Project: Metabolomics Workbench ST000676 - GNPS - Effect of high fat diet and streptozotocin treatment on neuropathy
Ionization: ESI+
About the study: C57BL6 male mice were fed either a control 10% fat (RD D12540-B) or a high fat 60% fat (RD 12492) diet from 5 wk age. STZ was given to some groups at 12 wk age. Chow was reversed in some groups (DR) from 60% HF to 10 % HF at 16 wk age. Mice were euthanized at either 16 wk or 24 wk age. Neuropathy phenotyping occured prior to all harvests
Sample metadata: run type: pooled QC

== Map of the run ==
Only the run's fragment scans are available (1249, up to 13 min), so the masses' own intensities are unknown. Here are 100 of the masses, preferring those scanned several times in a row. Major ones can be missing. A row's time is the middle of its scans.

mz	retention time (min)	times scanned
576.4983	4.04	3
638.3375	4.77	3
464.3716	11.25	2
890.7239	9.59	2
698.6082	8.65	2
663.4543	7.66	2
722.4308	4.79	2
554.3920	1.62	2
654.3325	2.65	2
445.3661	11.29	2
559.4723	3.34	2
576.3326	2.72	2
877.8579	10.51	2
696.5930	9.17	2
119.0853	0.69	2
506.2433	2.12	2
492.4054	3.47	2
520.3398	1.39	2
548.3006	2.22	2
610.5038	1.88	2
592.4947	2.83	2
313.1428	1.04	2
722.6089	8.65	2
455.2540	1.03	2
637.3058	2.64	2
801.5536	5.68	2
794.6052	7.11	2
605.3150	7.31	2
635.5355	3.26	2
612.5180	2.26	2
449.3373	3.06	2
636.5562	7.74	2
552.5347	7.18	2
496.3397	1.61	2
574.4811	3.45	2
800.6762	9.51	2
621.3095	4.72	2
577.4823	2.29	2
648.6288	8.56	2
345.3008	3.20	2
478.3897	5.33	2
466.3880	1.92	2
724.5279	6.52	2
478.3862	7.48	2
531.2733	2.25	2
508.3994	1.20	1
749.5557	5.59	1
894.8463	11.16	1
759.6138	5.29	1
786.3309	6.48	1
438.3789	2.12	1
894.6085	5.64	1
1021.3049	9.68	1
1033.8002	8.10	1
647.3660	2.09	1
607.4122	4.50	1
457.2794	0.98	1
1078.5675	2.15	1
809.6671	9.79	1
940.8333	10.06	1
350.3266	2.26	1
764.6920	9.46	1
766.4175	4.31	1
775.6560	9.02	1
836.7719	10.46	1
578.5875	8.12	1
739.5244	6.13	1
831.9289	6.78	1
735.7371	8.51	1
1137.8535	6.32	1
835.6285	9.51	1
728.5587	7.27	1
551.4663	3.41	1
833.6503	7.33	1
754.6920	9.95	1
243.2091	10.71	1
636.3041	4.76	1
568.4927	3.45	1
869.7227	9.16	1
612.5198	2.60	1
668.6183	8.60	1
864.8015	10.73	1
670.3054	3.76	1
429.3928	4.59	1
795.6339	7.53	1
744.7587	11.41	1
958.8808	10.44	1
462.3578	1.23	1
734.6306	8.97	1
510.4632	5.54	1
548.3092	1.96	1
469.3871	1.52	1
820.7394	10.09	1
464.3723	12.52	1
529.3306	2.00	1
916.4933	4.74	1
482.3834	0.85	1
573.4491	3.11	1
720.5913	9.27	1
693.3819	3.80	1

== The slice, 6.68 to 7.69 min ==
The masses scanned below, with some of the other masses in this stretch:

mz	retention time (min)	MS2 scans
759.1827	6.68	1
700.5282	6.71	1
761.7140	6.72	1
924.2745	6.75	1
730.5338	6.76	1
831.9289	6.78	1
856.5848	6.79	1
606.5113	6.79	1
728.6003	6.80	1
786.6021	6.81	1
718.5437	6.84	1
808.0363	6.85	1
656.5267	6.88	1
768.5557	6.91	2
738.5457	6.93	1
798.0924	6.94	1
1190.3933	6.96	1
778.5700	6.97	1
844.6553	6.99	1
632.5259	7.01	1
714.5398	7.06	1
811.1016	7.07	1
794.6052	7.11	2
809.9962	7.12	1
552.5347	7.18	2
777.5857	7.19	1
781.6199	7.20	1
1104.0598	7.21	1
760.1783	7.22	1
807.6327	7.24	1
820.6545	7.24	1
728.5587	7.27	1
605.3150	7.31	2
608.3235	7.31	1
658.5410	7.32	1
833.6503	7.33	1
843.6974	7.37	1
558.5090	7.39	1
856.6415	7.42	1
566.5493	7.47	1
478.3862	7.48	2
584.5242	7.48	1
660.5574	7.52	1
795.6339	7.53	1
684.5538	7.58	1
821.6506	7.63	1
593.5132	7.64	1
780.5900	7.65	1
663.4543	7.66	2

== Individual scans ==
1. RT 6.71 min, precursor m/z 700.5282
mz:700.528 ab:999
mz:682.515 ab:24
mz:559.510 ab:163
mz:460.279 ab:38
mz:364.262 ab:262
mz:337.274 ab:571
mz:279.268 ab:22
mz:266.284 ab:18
A weak lead: PE O-34:3, C39H74NO7P, [M+H]+.
Peak assignments:
337.274: C21H37O3+
460.279: C23H43NO6P+
559.510: C37H67O3+
682.515: C39H73NO6P+ (loss of H2O)
700.528: C39H75NO7P+ (precursor)

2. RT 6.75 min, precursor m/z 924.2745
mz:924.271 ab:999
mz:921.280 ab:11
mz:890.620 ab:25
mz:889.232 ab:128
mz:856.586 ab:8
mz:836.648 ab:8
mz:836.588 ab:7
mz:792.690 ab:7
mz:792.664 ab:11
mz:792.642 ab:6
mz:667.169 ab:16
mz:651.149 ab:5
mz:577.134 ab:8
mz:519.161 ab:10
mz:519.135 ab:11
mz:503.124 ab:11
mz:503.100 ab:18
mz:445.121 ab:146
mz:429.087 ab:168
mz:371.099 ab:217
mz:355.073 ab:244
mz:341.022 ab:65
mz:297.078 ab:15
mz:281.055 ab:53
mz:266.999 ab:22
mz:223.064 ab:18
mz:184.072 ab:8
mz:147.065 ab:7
Reads as siloxane background ion.

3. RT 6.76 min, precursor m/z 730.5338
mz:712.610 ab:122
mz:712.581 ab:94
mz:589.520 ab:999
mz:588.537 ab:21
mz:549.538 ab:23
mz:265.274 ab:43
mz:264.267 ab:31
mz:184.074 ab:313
The ion is C40H77NO8P+. Class: Glycerophospholipids.
Peak assignments:
184.074: C5H15NO4P+
589.520: C38H69O4+

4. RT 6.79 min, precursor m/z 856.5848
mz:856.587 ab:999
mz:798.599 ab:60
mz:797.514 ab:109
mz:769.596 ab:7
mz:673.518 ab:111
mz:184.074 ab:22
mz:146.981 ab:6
Likely formula C48H84NO8P ([M+Na]+, ion C48H84NNaO8P+).

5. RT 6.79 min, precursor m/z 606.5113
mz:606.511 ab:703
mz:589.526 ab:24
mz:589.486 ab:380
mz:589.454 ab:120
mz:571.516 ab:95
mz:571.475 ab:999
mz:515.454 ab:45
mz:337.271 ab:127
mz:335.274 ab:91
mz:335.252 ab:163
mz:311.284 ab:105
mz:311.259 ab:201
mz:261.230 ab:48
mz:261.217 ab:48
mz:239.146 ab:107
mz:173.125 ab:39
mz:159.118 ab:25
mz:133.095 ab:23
Ion formula probably C37H68NO5+.
Peak assignments:
311.259: C19H35O3+
571.475: C37H63O4+ (loss of H2O + NH3)
606.511: C37H68NO5+ (precursor)

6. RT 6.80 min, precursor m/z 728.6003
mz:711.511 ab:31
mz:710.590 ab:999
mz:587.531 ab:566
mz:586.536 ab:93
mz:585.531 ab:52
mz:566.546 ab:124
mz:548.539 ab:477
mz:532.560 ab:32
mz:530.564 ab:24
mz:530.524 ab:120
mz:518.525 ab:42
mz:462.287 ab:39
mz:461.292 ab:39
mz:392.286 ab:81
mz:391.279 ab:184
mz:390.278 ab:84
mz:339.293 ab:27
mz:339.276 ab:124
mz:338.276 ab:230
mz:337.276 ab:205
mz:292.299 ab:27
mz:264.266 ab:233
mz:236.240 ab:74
Likely formula C42H81NO8 ([M+H]+, ion C42H82NO8+). Class: Sphingolipids.
Peak assignments:
337.276: C24H35N+•
390.278: C27H36NO+
548.539: C36H70NO2+
710.590: C42H80NO7+ (loss of H2O)

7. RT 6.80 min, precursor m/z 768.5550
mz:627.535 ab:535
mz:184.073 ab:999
Ion formula probably C43H79NO8P+.
Peak assignments:
184.073: C5H15NO4P+
627.535: C41H71O4+

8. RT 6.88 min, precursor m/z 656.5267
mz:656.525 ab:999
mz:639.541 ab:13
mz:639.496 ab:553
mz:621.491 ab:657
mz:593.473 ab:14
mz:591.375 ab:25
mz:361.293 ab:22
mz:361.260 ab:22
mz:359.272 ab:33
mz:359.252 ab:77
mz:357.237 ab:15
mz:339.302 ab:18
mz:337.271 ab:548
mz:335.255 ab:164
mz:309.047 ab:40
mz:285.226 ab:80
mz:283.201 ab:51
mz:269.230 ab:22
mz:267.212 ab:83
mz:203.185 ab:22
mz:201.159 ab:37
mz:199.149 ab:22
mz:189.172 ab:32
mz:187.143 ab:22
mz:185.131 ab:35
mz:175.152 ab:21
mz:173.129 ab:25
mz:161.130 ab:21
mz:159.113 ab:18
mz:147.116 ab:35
Likely formula C41H66O5 ([M+NH4]+, ion C41H70NO5+). Class: Glycerolipids. A better scan would help confirm this.
Peak assignments:
147.116: C11H15+
267.212: C20H27+
359.272: C27H35+
621.491: C41H65O4+ (loss of H2O + NH3)
639.496: C41H67O5+ (loss of NH3)
656.525: C41H70NO5+ (precursor)

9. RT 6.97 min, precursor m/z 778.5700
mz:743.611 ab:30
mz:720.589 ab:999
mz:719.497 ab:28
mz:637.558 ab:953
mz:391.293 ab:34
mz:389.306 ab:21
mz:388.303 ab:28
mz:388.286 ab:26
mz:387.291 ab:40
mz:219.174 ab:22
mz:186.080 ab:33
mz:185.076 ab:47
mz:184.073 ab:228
Ion formula probably C45H81NO7P+. A better scan would help confirm this.
Peak assignments:
184.073: C5H15NO4P+
637.558: C43H73O3+

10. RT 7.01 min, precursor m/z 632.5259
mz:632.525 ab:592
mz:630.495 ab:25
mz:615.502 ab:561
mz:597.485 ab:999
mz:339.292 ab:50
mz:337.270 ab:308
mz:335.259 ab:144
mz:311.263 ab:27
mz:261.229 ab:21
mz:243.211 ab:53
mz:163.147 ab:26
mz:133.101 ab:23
Likely formula C39H66O5 ([M+NH4]+, ion C39H70NO5+). Class: Glycerolipids.
Peak assignments:
243.211: C18H27+
335.259: C21H35O3+
597.485: C39H65O4+ (loss of H2O + NH3)
632.525: C39H70NO5+ (precursor)

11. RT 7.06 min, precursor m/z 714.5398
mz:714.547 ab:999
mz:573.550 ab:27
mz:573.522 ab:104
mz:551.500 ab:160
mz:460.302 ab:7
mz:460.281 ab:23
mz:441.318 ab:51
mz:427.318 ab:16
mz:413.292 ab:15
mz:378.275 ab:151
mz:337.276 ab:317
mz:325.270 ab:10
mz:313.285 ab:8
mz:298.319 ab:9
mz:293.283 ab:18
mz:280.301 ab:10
Ion formula probably C40H77NO7P+.
Peak assignments:
293.283: C20H37O+
378.275: C19H41NO4P+
427.318: C21H48O6P+
460.281: C23H43NO6P+
551.500: C35H67O4+
573.522: C38H69O3+
714.547: C40H77NO7P+ (precursor)

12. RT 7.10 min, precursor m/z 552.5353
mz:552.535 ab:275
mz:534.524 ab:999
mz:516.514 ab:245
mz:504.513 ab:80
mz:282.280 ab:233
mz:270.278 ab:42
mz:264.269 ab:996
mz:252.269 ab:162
Lipid: Cer 18:1;O2/17:0 (C35H69NO3, [M+H]+).
Peak assignments:
252.269: C17H34N+
264.269: C18H34N+
270.278: C17H36NO+
282.280: C18H36NO+
504.513: C34H66NO+ (loss of CH4O2)
516.514: C35H66NO+ (loss of 2 H2O)
534.524: C35H68NO2+ (loss of H2O)
552.535: C35H70NO3+ (precursor)

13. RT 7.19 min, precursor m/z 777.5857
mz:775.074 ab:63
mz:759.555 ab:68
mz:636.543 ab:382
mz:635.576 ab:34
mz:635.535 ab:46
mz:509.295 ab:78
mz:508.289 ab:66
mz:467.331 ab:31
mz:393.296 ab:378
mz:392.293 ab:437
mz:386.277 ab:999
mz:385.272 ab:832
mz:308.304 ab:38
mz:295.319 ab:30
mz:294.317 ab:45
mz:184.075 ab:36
The ion is C44H82NaO9+. This ion alone may not settle the call.
Peak assignments:
386.277: C23H39NaO3+•
392.293: C24H40O4+•
393.296: C22H42NaO4+

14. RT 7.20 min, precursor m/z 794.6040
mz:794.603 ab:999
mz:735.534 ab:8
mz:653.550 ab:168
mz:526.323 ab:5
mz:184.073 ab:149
Likely formula C46H84NO7P ([M+H]+, ion C46H85NO7P+). Class: Glycerophospholipids.
Peak assignments:
184.073: C5H15NO4P+
735.534: C43H76O7P+ (loss of C3H9N)
794.603: C46H85NO7P+ (precursor)

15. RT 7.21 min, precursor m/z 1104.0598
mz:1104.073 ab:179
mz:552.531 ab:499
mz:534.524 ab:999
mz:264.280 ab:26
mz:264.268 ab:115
Appears at about the same time as scan 12, and together they fit one molecule, C35H69NO3, as [M+H]+ there and [2M+H]+ here. The ion is then C70H139N2O6+.

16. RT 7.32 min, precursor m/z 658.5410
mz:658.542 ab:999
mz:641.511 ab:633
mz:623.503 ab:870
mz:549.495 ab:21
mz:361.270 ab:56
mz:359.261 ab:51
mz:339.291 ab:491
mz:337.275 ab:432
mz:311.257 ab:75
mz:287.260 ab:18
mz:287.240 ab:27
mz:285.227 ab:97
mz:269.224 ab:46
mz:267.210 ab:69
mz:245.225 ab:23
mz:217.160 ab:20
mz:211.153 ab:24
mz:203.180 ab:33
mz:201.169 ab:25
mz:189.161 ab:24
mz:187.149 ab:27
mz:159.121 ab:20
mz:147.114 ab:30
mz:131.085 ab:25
The ion is C41H72NO5+. Class: Glycerolipids.
Peak assignments:
267.210: C20H27+
311.257: C19H35O3+
337.275: C21H37O3+
623.503: C41H67O4+ (loss of H2O + NH3)
641.511: C41H69O5+ (loss of NH3)
658.542: C41H72NO5+ (precursor)

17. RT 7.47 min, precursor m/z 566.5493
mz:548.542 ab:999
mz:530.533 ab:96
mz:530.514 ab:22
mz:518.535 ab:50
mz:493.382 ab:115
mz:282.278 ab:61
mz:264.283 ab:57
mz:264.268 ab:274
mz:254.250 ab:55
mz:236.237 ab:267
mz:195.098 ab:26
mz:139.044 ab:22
Likely formula C36H71NO3 ([M+H]+, ion C36H72NO3+).
Peak assignments:
236.237: C16H30N+
264.268: C18H34N+
282.278: C18H36NO+
548.542: C36H70NO2+ (loss of H2O)

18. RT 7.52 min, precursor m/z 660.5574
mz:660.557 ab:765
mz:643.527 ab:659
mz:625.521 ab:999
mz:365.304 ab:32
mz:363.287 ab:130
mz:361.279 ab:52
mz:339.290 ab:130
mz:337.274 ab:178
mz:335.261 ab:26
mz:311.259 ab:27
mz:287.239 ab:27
Likely formula C41H70O5 ([M+NH4]+, ion C41H74NO5+). Class: Glycerolipids.
Peak assignments:
337.274: C21H37O3+
339.290: C21H39O3+
625.521: C41H69O4+ (loss of H2O + NH3)
643.527: C41H71O5+ (loss of NH3)
660.557: C41H74NO5+ (precursor)

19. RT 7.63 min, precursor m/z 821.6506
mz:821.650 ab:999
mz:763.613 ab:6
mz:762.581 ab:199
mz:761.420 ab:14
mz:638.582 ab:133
Likely formula C46H91N2O6P ([M+Na]+, ion C46H91N2NaO6P+). Class: Sphingolipids.
Peak assignments:
762.581: C43H82NNaO6P+ (loss of C3H9N)
821.650: C46H91N2NaO6P+ (precursor)

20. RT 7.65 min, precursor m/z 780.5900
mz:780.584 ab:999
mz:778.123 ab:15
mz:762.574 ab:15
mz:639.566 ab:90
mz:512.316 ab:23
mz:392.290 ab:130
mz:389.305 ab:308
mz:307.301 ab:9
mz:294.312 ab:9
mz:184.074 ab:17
The ion is best explained as C45H83NO7P+.
Peak assignments:
389.305: C25H41O3+
392.290: C24H40O4+•
512.316: C27H47NO6P+
780.584: C45H83NO7P+ (precursor)

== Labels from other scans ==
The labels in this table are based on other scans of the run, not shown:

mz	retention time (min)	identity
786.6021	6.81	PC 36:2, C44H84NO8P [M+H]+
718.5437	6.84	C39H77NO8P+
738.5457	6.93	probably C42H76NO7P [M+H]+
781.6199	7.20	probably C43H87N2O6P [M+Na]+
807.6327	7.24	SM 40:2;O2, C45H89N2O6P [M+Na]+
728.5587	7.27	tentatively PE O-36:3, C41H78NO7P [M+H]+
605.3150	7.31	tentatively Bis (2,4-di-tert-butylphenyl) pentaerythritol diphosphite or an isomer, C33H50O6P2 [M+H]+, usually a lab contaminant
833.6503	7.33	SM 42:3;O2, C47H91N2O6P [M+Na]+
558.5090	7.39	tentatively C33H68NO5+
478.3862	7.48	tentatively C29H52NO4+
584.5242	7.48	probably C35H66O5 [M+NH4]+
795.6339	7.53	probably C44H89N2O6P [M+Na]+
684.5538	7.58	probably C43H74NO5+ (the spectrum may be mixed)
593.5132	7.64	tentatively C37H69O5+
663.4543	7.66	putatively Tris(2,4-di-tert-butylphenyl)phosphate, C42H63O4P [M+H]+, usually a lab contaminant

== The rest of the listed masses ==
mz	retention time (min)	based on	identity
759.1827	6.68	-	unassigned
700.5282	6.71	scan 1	tentatively PE O-34:3, C39H74NO7P [M+H]+
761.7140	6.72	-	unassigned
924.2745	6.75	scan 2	probably a siloxane background ion
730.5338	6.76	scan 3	C40H77NO8P+
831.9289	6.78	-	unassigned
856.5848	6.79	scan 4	probably C48H84NO8P [M+Na]+
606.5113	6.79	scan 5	tentatively C37H68NO5+
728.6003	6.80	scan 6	probably C42H81NO8 [M+H]+
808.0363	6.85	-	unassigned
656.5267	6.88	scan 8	probably C41H66O5 [M+NH4]+
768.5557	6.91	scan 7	tentatively C43H79NO8P+
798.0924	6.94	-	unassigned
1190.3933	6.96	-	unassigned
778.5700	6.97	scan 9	tentatively C45H81NO7P+
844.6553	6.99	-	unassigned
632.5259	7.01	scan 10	probably C39H66O5 [M+NH4]+
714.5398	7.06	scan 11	tentatively C40H77NO7P+
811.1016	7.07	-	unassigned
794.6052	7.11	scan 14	probably C46H84NO7P [M+H]+
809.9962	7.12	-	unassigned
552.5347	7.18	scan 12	Cer 18:1;O2/17:0, C35H69NO3 [M+H]+
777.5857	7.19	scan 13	probably C44H82NaO9+
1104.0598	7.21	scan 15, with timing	probably [2M+H]+ of the molecule that gives 552.5347 (Cer 18:1;O2/17:0)
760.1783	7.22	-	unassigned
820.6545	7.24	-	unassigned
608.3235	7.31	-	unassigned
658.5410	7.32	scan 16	C41H72NO5+
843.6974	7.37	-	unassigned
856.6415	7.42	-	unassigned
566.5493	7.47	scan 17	probably C36H71NO3 [M+H]+
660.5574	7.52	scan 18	probably C41H70O5 [M+NH4]+
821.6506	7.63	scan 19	probably C46H91N2O6P [M+Na]+
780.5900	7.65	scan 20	C45H83NO7P+

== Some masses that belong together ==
- At 7.18 min, 2 masses probably come from one molecule, Cer 18:1;O2/17:0 (C35H69NO3): 552.5347 [M+H]+ and 1104.0598 [2M+H]+.